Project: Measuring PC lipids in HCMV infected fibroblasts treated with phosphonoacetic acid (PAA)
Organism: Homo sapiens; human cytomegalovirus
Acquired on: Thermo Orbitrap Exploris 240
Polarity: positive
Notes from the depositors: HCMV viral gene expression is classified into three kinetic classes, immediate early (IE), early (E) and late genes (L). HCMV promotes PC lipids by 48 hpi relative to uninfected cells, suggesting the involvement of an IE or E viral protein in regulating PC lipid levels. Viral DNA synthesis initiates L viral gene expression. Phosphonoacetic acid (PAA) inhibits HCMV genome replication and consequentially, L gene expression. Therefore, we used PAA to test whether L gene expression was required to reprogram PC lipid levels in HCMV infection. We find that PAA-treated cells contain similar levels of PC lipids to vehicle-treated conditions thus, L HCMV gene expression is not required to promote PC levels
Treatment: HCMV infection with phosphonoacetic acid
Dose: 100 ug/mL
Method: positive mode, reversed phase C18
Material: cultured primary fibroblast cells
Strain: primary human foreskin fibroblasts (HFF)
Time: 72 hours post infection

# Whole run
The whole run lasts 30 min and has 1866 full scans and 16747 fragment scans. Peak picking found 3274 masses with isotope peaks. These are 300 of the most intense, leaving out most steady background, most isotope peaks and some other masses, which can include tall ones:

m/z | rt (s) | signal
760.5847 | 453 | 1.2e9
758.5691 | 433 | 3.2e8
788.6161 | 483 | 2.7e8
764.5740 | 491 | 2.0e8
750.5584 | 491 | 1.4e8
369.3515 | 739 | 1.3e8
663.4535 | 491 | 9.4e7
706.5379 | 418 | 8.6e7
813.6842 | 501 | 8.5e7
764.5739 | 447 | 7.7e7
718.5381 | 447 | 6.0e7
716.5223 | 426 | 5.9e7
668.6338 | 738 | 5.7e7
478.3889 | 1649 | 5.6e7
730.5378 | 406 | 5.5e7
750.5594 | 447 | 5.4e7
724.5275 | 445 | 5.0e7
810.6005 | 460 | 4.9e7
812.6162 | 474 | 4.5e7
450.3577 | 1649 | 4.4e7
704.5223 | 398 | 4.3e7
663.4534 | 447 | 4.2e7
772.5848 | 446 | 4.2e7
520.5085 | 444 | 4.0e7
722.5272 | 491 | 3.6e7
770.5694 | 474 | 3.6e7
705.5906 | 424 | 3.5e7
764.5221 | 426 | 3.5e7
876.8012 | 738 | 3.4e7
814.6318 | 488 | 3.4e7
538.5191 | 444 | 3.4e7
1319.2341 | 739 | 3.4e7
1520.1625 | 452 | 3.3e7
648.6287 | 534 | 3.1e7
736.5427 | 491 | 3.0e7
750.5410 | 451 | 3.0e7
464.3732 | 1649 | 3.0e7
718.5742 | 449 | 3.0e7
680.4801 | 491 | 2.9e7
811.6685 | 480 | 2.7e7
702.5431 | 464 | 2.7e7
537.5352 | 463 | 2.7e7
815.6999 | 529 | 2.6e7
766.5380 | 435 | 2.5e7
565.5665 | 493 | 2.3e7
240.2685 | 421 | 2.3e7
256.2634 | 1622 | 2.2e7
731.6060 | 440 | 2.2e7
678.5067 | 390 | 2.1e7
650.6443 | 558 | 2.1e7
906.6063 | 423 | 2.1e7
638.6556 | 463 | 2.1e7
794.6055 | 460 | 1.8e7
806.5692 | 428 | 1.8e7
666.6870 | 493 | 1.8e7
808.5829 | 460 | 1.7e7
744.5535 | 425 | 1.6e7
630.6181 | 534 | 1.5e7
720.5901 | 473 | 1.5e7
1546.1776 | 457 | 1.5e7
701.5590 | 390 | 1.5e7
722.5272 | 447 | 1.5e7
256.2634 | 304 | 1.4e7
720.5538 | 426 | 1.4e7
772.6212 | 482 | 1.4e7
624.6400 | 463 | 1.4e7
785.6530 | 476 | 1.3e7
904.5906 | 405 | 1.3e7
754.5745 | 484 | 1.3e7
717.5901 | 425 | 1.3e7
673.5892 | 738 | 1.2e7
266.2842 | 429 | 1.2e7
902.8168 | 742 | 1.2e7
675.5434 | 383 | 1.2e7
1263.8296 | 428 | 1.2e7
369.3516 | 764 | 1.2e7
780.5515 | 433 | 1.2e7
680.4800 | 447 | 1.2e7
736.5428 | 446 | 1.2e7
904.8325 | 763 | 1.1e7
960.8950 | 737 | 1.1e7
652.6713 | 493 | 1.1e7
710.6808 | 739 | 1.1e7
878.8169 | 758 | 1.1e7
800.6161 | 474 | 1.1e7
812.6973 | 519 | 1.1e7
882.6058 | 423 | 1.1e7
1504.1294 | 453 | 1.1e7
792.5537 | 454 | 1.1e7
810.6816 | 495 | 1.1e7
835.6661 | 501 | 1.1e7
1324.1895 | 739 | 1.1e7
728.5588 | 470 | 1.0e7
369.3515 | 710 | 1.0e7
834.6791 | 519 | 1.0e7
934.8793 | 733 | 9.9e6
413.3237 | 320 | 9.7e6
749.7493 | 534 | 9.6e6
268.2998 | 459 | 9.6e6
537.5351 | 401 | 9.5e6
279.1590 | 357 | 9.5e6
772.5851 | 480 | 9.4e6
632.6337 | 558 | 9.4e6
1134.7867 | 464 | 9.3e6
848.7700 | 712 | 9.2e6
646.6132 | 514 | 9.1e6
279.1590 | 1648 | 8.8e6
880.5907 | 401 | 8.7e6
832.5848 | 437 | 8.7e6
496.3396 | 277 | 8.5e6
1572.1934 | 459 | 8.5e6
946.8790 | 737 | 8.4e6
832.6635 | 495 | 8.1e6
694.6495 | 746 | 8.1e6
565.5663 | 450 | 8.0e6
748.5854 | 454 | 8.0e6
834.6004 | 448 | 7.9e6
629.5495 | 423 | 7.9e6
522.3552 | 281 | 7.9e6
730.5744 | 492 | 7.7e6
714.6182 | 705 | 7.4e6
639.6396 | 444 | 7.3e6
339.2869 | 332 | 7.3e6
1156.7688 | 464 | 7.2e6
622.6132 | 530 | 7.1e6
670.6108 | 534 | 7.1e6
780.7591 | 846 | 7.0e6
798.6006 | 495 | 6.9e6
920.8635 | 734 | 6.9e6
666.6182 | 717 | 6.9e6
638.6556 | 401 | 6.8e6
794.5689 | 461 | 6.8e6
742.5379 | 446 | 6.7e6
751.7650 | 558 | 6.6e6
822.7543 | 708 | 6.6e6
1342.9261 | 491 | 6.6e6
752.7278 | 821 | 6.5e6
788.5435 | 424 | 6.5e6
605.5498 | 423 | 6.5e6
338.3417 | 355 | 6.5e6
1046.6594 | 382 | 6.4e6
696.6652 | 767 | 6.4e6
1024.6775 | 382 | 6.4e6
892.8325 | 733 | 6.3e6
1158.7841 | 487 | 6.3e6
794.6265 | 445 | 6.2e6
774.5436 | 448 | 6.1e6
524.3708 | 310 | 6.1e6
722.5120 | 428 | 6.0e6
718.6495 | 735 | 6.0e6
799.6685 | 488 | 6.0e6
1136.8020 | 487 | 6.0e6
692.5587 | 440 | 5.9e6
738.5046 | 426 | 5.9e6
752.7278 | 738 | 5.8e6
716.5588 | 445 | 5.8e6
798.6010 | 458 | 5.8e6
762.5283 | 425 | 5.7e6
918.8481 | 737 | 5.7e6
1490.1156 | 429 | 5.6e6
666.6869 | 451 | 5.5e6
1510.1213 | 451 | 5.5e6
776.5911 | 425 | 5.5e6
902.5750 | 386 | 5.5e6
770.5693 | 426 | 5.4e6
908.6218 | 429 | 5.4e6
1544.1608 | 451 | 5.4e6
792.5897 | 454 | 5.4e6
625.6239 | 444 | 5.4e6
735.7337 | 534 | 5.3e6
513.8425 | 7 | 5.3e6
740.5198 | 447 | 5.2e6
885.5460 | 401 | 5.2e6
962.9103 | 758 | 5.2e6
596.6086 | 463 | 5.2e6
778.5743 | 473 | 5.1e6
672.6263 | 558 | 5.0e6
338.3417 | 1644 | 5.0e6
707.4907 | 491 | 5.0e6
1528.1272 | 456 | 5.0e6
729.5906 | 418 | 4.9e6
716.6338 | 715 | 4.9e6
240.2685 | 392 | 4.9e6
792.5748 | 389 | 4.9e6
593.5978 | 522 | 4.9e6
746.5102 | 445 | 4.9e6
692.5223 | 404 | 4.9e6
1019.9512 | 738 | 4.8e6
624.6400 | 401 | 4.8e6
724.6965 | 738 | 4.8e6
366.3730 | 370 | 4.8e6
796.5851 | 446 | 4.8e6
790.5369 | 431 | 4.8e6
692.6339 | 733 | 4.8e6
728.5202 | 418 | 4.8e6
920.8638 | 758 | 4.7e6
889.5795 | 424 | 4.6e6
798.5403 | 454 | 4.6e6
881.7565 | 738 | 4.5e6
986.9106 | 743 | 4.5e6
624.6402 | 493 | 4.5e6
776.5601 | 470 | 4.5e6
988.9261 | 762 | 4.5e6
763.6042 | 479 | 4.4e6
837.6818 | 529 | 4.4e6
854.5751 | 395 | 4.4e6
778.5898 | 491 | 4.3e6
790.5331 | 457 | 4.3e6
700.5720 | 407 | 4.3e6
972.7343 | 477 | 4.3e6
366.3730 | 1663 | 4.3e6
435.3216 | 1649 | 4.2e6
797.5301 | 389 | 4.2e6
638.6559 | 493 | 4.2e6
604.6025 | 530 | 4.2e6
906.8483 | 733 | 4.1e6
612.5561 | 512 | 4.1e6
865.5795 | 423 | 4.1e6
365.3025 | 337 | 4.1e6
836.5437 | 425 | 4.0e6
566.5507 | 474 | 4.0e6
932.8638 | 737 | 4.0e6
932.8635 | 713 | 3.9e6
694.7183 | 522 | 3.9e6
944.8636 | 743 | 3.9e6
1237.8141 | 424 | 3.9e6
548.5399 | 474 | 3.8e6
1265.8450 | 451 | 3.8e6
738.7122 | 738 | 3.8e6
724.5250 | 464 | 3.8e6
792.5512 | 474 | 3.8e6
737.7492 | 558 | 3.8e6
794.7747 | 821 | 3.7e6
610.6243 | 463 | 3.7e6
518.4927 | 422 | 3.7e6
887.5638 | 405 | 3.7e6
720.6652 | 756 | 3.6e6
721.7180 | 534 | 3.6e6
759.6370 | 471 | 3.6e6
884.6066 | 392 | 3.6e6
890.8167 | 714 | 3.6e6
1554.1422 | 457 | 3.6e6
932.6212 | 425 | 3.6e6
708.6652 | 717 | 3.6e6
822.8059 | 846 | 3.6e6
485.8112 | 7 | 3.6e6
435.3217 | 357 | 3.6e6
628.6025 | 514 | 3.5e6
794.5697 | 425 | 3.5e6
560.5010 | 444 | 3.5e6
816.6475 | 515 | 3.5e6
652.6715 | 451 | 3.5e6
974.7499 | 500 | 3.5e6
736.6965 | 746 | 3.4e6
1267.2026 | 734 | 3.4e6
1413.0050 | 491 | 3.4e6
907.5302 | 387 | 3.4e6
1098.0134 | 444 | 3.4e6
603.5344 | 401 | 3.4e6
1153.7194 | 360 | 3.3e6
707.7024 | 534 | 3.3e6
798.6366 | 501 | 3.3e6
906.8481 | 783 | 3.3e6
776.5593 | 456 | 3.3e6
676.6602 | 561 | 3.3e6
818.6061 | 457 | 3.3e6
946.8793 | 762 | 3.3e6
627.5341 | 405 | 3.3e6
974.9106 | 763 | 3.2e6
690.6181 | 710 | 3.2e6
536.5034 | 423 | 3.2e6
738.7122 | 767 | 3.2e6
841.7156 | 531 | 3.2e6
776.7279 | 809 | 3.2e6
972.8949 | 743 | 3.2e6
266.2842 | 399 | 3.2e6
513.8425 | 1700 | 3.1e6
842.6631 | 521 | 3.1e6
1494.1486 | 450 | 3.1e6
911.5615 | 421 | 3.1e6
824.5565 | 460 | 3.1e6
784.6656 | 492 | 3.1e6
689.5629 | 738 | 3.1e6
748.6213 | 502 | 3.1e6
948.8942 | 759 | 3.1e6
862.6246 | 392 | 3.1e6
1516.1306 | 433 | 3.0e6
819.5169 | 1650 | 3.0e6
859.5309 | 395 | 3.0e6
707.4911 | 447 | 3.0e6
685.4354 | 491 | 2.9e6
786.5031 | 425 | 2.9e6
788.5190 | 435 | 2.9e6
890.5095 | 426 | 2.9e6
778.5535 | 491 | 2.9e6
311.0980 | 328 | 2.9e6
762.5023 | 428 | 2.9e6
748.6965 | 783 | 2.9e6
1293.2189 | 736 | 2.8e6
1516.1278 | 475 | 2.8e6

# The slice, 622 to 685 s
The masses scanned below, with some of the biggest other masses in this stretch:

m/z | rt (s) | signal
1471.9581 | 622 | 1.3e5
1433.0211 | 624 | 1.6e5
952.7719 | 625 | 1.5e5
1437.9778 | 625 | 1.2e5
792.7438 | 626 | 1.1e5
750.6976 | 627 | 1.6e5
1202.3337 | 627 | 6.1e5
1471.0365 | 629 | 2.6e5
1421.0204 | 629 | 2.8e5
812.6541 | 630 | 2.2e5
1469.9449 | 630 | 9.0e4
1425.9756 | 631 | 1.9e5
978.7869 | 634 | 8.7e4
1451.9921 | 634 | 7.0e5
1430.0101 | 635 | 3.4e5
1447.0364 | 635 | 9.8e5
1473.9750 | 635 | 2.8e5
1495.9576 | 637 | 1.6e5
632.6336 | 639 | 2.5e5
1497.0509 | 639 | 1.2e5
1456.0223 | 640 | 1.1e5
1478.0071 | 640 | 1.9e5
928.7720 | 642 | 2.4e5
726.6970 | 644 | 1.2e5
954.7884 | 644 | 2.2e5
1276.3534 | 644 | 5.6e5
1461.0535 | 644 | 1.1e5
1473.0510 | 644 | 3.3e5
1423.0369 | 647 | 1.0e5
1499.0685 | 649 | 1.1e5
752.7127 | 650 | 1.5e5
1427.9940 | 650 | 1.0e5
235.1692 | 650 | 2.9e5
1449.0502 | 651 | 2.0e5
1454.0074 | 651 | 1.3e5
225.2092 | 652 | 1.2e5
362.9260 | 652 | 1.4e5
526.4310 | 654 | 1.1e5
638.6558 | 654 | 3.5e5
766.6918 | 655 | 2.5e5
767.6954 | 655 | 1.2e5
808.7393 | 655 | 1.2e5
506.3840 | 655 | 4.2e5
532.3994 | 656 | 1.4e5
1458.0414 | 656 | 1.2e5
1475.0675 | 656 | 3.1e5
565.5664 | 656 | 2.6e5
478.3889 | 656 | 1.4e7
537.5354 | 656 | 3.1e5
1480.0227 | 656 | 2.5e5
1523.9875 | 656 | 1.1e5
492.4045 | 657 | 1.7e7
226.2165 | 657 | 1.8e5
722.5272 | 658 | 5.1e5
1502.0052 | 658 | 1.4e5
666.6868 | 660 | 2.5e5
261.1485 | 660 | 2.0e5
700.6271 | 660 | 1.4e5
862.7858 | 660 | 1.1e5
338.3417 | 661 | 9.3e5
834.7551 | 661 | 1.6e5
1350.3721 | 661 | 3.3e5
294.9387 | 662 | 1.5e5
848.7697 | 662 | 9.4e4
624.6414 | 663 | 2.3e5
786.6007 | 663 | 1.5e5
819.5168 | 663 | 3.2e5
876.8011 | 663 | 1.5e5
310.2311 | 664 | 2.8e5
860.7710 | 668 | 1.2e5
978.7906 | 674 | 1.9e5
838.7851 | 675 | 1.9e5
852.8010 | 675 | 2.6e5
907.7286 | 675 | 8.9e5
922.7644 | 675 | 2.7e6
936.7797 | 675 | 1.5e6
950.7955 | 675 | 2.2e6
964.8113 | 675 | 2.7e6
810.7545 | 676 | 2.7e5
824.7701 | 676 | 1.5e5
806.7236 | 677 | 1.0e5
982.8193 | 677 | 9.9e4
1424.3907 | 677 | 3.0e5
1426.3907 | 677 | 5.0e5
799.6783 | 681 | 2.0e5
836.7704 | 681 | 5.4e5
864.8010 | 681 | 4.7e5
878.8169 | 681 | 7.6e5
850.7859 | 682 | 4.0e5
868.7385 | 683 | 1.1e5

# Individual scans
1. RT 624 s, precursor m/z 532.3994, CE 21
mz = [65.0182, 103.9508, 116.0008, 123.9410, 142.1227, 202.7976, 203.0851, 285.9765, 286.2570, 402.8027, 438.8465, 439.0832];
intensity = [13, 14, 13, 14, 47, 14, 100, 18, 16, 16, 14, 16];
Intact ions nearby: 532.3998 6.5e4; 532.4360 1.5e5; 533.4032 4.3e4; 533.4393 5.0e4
Ranked ion formulas (unconfirmed): C32H54NO5+ 0.28. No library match. The spectrum may be mixed.

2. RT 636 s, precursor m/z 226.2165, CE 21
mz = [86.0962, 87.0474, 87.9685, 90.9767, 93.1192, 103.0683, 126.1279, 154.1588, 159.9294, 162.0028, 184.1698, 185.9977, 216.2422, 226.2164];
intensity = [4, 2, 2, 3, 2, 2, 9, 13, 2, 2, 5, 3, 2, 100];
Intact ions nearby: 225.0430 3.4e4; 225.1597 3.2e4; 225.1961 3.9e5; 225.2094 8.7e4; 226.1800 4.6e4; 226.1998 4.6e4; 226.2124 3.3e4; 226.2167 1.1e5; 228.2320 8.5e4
Neutral losses: C3H6 to 184.1698. Ion formula probably C14H28NO+. The spectrum may be mixed.

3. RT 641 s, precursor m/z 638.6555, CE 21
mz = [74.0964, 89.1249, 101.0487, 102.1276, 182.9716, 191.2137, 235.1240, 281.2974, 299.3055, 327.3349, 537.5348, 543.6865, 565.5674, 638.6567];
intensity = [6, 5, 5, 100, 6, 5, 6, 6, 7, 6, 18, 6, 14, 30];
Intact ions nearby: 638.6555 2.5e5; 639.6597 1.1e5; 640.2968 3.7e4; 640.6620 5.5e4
Ranked ion formulas (unconfirmed): C40H84N3O2+ 0.28. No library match.

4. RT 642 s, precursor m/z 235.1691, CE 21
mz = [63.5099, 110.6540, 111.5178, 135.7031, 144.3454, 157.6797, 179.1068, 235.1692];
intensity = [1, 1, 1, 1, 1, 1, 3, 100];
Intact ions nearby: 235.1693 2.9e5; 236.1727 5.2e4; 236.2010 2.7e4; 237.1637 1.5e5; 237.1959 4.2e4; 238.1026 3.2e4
Neutral losses: C4H8 to 179.1068. Composition C15H23O2+; not identified further. A better scan would help confirm this.

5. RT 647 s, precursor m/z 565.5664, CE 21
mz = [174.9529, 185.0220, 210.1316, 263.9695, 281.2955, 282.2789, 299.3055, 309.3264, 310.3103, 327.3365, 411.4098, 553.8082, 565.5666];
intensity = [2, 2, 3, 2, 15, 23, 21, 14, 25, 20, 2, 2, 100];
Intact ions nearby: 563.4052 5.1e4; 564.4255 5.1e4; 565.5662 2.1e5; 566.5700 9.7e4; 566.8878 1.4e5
[M+H]+ of C36H72N2O2; probably N-[2-(hexadecanoylamino)ethyl]octadecanamide, CCCCCCCCCCCCCCCCCC(=O)NCCNC(=O)CCCCCCCCCCCCCCC or a near isomer.

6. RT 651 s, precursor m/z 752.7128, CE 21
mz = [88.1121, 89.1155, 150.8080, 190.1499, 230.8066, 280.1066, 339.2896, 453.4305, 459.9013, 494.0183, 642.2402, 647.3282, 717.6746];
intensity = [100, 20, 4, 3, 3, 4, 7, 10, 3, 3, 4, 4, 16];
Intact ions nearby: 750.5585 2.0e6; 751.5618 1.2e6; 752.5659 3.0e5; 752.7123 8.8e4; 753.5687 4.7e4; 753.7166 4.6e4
Composition C47H94NO5+; not identified further.

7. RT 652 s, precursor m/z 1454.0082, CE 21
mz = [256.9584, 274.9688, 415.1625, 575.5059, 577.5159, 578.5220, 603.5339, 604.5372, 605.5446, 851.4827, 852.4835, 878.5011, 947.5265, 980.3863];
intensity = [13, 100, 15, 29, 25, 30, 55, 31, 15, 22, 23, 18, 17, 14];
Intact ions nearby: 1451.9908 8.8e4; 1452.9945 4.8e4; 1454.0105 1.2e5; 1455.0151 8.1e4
Ion formula probably C79H148NaO17P2+. This ion alone may not settle the call. Some main peaks are unassigned, so the spectrum may be mixed.

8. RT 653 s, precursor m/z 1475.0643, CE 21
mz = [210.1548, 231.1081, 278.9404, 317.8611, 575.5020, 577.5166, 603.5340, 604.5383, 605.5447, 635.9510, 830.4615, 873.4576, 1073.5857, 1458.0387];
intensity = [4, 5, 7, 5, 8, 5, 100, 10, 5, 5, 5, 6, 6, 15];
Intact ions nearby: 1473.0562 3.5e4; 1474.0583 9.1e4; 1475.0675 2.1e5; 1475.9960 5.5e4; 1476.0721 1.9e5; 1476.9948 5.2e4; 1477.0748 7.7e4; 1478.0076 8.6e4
Neutral losses: NH3 to 1458.0387. Composition C81H154NO17P2+; not identified further. Some main peaks are unassigned, so the spectrum may be mixed.

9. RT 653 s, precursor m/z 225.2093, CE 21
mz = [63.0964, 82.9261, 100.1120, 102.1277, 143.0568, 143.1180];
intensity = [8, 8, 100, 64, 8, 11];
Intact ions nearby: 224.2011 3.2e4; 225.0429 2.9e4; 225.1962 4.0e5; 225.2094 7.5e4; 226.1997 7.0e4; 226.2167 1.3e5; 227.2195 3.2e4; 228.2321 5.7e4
Formula: undetermined. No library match. The spectrum may be mixed.

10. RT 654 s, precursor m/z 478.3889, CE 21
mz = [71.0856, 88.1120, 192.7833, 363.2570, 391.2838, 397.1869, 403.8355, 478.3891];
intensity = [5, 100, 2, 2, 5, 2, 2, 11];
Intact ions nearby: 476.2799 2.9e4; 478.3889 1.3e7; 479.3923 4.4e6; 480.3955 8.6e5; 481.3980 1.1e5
Ion formula probably C29H52NO4+.

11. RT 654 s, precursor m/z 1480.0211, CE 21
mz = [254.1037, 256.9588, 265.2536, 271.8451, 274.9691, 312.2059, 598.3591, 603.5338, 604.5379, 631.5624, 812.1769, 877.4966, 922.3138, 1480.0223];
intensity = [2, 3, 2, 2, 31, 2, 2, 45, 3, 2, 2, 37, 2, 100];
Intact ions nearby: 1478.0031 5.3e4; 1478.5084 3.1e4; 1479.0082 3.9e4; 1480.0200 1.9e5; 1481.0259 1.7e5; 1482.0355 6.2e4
Appears at about the same time as scan 8, and together they fit one molecule, C81H150O17P2, as [M+NH4]+ there and [M+Na]+ here. So this ion is probably C81H150NaO17P2+.

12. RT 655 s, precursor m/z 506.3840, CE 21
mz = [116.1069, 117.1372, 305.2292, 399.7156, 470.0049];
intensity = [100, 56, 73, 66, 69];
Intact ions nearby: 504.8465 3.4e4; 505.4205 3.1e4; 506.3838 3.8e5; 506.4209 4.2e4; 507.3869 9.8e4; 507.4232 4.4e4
Ion formula probably C30H52NO5+. Some main peaks are unassigned, so the spectrum may be mixed.

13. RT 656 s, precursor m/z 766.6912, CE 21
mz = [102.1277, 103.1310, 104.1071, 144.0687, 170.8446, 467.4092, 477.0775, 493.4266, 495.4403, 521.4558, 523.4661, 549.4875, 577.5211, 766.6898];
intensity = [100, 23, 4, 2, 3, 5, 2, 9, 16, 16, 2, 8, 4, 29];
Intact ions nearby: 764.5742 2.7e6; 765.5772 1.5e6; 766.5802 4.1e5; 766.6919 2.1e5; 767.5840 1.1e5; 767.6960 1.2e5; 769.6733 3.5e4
Composition C47H92NO6+; not identified further. Likely class: Glycerolipids.

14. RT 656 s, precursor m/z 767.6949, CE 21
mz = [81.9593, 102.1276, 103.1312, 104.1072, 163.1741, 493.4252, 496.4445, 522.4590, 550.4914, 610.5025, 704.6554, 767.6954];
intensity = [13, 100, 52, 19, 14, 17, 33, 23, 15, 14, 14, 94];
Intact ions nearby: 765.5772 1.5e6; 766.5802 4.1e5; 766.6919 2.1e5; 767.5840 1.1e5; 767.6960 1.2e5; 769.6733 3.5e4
Composition C47H92NO6+; not identified further. What was isolated is the M+1 isotope of that ion.

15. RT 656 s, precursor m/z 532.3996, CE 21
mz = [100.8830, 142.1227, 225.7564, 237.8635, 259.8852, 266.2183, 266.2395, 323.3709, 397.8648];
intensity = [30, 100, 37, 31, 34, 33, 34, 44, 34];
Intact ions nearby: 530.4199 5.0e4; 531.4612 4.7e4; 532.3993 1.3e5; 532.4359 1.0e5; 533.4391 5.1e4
Ion formula probably C32H54NO5+. Some main peaks are unassigned, so the spectrum may be mixed.

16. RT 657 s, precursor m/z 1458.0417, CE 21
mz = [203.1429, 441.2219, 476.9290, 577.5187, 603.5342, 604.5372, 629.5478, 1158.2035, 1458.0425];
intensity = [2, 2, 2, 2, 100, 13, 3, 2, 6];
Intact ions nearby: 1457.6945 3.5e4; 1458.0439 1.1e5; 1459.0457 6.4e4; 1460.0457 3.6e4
Appears at about the same time as scan 8, and together they fit one molecule, C81H150O17P2, as [M+NH4]+ there and [M+H]+ here. So this ion is probably C81H151O17P2+.

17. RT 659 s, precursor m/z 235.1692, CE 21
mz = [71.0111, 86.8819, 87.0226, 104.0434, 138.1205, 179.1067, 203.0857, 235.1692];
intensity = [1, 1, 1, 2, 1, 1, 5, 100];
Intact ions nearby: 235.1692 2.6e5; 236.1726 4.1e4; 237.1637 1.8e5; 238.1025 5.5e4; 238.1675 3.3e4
Neutral losses: C4H8 to 179.1067. Ion formula probably C15H23O2+.

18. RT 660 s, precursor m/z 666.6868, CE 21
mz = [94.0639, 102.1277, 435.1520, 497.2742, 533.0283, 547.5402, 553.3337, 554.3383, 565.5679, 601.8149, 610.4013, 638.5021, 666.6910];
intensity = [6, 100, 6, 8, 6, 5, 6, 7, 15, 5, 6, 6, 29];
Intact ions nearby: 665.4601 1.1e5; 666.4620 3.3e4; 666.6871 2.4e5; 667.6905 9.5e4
Ranked ion formulas (unconfirmed): C42H88N3O2+ 0.21. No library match.

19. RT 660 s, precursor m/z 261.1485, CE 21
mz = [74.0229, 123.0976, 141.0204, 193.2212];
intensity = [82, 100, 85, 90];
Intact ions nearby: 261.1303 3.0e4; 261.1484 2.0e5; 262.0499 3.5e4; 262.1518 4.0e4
Ion formula probably C16H21O3+. A better scan would help confirm this.

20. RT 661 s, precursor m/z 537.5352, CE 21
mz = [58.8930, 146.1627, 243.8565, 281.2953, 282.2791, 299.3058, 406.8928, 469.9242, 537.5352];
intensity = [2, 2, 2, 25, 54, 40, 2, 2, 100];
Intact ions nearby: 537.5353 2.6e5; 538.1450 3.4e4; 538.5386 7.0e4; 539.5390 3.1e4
[M+H]+ of C34H68N2O2; probably N-[2-(hexadecanoylamino)ethyl]hexadecanamide, CCCCCCCCCCCCCCCC(=O)NCCNC(=O)CCCCCCCCCCCCCCC or a near isomer.

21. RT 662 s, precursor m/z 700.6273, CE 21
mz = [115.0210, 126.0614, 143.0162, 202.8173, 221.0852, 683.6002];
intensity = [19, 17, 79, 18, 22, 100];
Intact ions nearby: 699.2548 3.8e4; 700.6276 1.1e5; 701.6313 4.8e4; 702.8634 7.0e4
Neutral losses: NH3 to 683.6002. Ranked ion formulas (unconfirmed): C42H86NO4S+ 0.37. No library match.

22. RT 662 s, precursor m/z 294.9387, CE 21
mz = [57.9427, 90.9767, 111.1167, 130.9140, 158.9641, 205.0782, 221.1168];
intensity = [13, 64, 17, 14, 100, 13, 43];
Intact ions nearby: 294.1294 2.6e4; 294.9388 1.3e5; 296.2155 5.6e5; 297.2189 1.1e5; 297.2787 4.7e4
Likely salt cluster ion.

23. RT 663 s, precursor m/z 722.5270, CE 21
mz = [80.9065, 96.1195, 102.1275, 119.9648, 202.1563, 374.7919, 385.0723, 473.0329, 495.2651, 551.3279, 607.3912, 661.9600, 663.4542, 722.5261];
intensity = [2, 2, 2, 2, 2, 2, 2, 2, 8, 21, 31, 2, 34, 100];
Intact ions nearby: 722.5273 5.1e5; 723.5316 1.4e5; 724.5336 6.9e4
Neutral losses: C3H9N to 663.4542. Formula: undetermined. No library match.

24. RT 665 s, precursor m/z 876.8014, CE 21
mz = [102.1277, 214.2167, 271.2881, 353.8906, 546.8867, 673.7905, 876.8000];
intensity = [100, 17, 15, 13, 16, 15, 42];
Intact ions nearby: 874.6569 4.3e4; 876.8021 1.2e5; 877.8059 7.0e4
Ion formula probably C55H106NO6+.

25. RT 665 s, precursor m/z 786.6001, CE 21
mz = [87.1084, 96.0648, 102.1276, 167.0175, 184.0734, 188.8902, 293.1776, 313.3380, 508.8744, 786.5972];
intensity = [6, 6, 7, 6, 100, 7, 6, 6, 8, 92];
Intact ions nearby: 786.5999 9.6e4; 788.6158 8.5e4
[M+H]+ of PC 36:2, C44H84NO8P (rule-based lipid annotation).

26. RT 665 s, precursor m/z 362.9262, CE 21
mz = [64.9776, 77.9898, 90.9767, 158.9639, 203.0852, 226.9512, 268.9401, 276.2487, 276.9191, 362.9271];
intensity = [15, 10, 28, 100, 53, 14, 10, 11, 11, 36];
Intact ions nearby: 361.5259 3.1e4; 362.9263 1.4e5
Likely salt cluster ion.

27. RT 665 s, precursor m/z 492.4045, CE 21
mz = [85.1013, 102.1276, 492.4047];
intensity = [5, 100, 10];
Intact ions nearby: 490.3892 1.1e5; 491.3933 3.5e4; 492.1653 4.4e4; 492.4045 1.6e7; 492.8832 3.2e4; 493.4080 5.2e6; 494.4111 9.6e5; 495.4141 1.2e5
[M+H]+ of C30H53NO4; best candidate, uncertain: CCCCCCNC(=O)CCC(C)C1CCC2C3C(O)CC4CC(O)CCC4(C)C3CC(O)C12C.
Chance of each structure for C30H53NO4 [M+H]+:
CCCCCCNC(=O)CCC(C)C1CCC2C3C(O)CC4CC(O)CCC4(C)C3CC(O)C12C: 0.51
CCCCCCNC(=O)CCC(C)C1CCC2C3C(O)C(O)C4CC(O)CCC4(C)C3CCC12C (in silico): 0.04
other: 0.45

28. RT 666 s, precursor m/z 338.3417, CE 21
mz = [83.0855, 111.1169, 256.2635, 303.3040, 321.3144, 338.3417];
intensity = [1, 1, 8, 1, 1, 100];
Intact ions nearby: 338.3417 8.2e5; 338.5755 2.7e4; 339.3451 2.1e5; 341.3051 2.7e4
Neutral losses: NH3 to 321.3144, H2O + NH3 to 303.3040. Ion C22H44NO+, likely [M+H]+ of C22H43NO; structure open.
Chance of each structure for C22H43NO [M+H]+:
N-cyclohexylhexadecanamide, CCCCCCCCCCCCCCCC(=O)NC1CCCCC1: 0.11
other: 0.89

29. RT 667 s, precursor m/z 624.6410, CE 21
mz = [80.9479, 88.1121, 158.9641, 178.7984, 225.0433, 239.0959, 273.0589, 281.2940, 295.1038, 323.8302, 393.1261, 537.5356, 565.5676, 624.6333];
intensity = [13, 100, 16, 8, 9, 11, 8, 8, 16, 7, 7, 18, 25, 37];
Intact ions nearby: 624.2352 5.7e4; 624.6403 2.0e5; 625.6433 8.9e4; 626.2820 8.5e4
Neutral losses: C3H9N to 565.5676. Formula: undetermined. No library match.

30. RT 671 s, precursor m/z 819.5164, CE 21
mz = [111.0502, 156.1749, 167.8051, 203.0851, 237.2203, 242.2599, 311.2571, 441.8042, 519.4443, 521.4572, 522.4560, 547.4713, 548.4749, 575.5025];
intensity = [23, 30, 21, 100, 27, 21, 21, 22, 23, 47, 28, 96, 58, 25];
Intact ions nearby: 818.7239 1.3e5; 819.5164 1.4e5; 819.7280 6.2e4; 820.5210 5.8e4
Ion formula probably C46H76O10P+.

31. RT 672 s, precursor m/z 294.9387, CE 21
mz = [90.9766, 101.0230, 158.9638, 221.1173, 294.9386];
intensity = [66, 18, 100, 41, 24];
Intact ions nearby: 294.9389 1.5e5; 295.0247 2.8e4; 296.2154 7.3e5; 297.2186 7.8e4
Likely salt cluster ion.

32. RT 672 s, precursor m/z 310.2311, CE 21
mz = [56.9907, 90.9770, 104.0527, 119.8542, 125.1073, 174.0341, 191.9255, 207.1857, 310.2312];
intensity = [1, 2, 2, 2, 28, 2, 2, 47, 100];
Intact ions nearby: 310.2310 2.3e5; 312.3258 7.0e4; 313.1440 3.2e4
[M+H]+ of C17H31N3S; best candidate, uncertain: N,N'-dicyclohexylthiomorpholine-4-carboximidamide, C1CCC(N=C(NC2CCCCC2)N2CCSCC2)CC1.
Chance of each structure for C17H31N3S [M+H]+:
N,N'-dicyclohexylthiomorpholine-4-carboximidamide, C1CCC(N=C(NC2CCCCC2)N2CCSCC2)CC1: 0.57
other: 0.43

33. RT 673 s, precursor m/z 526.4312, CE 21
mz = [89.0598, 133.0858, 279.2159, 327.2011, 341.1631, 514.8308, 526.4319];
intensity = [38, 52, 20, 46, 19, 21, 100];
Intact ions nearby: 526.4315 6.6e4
Ion C27H60NO8+, likely [M+NH4]+ of C27H56O8; structure open.

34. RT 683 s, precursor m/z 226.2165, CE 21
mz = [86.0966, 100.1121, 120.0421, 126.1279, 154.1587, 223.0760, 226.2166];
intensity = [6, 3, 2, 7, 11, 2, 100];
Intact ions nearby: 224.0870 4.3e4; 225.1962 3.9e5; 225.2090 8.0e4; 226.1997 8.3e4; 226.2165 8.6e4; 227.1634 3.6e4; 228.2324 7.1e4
Ion formula probably C14H28NO+.

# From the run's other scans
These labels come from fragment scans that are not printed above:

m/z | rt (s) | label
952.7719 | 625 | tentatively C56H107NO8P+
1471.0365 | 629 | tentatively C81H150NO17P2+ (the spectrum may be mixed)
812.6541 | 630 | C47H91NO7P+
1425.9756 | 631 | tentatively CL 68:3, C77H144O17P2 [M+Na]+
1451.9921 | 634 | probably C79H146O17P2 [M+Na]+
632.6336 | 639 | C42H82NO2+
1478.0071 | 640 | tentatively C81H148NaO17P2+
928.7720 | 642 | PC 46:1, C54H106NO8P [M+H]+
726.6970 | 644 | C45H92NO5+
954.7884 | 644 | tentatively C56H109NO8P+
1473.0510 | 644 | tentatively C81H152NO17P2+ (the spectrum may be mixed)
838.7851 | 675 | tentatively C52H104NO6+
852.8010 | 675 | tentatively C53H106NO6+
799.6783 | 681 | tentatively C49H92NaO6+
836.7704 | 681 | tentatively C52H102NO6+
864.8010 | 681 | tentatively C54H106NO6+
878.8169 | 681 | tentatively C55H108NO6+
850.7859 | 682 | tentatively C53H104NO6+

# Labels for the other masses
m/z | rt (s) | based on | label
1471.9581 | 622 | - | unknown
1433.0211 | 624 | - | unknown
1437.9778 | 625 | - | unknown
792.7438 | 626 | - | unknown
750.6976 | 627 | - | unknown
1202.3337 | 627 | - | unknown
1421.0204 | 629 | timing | probably [M+NH4]+ of the molecule that gives 1425.9756 (tentatively CL 68:3)
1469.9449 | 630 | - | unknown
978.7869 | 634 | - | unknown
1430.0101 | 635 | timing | probably [M+H]+ of the molecule that gives 1451.9921 (C79H146O17P2)
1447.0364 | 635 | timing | probably [M+NH4]+ of the molecule that gives 1451.9921 (C79H146O17P2)
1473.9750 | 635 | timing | probably [M+2Na-H]+ of the molecule that gives 1451.9921 (C79H146O17P2)
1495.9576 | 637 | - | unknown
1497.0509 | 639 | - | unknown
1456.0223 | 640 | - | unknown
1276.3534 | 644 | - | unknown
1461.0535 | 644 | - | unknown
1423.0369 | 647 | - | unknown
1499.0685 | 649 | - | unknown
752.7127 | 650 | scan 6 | C47H94NO5+
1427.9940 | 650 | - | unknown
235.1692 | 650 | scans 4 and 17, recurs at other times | probably C15H23O2+ (perhaps background, or a peak's tail)
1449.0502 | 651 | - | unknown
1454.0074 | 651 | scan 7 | tentatively C79H148NaO17P2+ (the spectrum may be mixed)
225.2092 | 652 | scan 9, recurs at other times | unknown (perhaps background, or a peak's tail)
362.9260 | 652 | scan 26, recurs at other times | probably a salt cluster ion (perhaps background, or a peak's tail)
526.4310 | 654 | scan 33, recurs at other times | probably C27H56O8 [M+NH4]+ (perhaps background, or a peak's tail)
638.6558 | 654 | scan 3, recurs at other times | unknown (perhaps background, or a peak's tail)
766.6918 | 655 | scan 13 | C47H92NO6+
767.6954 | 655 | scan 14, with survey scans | probably an isotope peak of 766.6918
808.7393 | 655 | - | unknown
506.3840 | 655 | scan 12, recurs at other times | tentatively C30H52NO5+ (the spectrum may be mixed) (perhaps background, or a peak's tail)
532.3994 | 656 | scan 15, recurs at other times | tentatively C32H54NO5+ (the spectrum may be mixed) (perhaps background, or a peak's tail)
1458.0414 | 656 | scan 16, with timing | probably [M+H]+ of the molecule that gives 1475.0675 (C81H150O17P2)
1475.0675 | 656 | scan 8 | probably C81H154NO17P2+ (the spectrum may be mixed), which with 1458.0414, 1480.0227 and 1502.0052 fits [M+NH4]+ of C81H150O17P2
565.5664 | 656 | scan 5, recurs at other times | likely N-[2-(hexadecanoylamino)ethyl]octadecanamide or an isomer, C36H72N2O2 [M+H]+, usually a lab contaminant (perhaps background, or a peak's tail)
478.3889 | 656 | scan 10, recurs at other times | tentatively C29H52NO4+ (perhaps background, or a peak's tail)
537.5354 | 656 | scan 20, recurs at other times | likely N-[2-(hexadecanoylamino)ethyl]hexadecanamide or an isomer, C34H68N2O2 [M+H]+, usually a lab contaminant (perhaps background, or a peak's tail)
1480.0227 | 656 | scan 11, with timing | probably [M+Na]+ of the molecule that gives 1475.0675 (C81H150O17P2)
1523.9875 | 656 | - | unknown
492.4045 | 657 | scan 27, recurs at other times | tentatively CCCCCCNC(=O)CCC(C)C1CCC2C3C(O)CC4CC(O)CCC4(C)C3CC(O)C12C, C30H53NO4 [M+H]+ (perhaps background, or a peak's tail)
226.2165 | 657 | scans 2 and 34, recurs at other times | tentatively C14H28NO+ (the spectrum may be mixed) (perhaps background, or a peak's tail)
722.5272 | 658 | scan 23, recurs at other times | unknown (perhaps background, or a peak's tail)
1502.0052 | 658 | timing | probably [M+2Na-H]+ of the molecule that gives 1475.0675 (C81H150O17P2)
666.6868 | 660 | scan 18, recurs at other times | unknown (perhaps background, or a peak's tail)
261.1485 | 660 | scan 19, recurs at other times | tentatively C16H21O3+ (perhaps background, or a peak's tail)
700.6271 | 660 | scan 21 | unknown
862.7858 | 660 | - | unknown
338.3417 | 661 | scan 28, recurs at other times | probably C22H43NO [M+H]+ (perhaps background, or a peak's tail)
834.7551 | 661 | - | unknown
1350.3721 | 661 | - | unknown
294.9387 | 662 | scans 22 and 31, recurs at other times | probably a salt cluster ion (perhaps background, or a peak's tail)
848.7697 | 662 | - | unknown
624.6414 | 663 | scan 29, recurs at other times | unknown (perhaps background, or a peak's tail)
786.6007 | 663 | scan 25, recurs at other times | PC 36:2, C44H84NO8P [M+H]+ (perhaps background, or a peak's tail)
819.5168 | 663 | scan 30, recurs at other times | tentatively C46H76O10P+ (perhaps background, or a peak's tail)
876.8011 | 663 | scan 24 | tentatively C55H106NO6+
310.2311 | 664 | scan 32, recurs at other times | tentatively N,N'-dicyclohexylthiomorpholine-4-carboximidamide, C17H31N3S [M+H]+ (perhaps background, or a peak's tail)
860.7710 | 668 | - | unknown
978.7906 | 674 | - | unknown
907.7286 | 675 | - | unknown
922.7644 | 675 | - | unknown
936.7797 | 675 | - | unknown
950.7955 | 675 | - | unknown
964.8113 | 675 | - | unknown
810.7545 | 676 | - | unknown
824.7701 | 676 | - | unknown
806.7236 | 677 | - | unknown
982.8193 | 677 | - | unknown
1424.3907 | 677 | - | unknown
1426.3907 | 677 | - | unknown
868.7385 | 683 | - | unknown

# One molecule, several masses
- At 631 s, 2 masses probably come from one molecule, tentatively CL 68:3 (C77H144O17P2): 1425.9756 [M+Na]+ and 1421.0204 [M+NH4]+.
- At 634 s, 4 masses probably come from one molecule, C79H146O17P2: 1451.9921 [M+Na]+, 1430.0101 [M+H]+, 1447.0364 [M+NH4]+ and 1473.9750 [M+2Na-H]+.
- At 656 s, 4 masses probably come from one molecule, C81H150O17P2: 1475.0675 [M+NH4]+, 1458.0414 [M+H]+, 1480.0227 [M+Na]+ and 1502.0052 [M+2Na-H]+.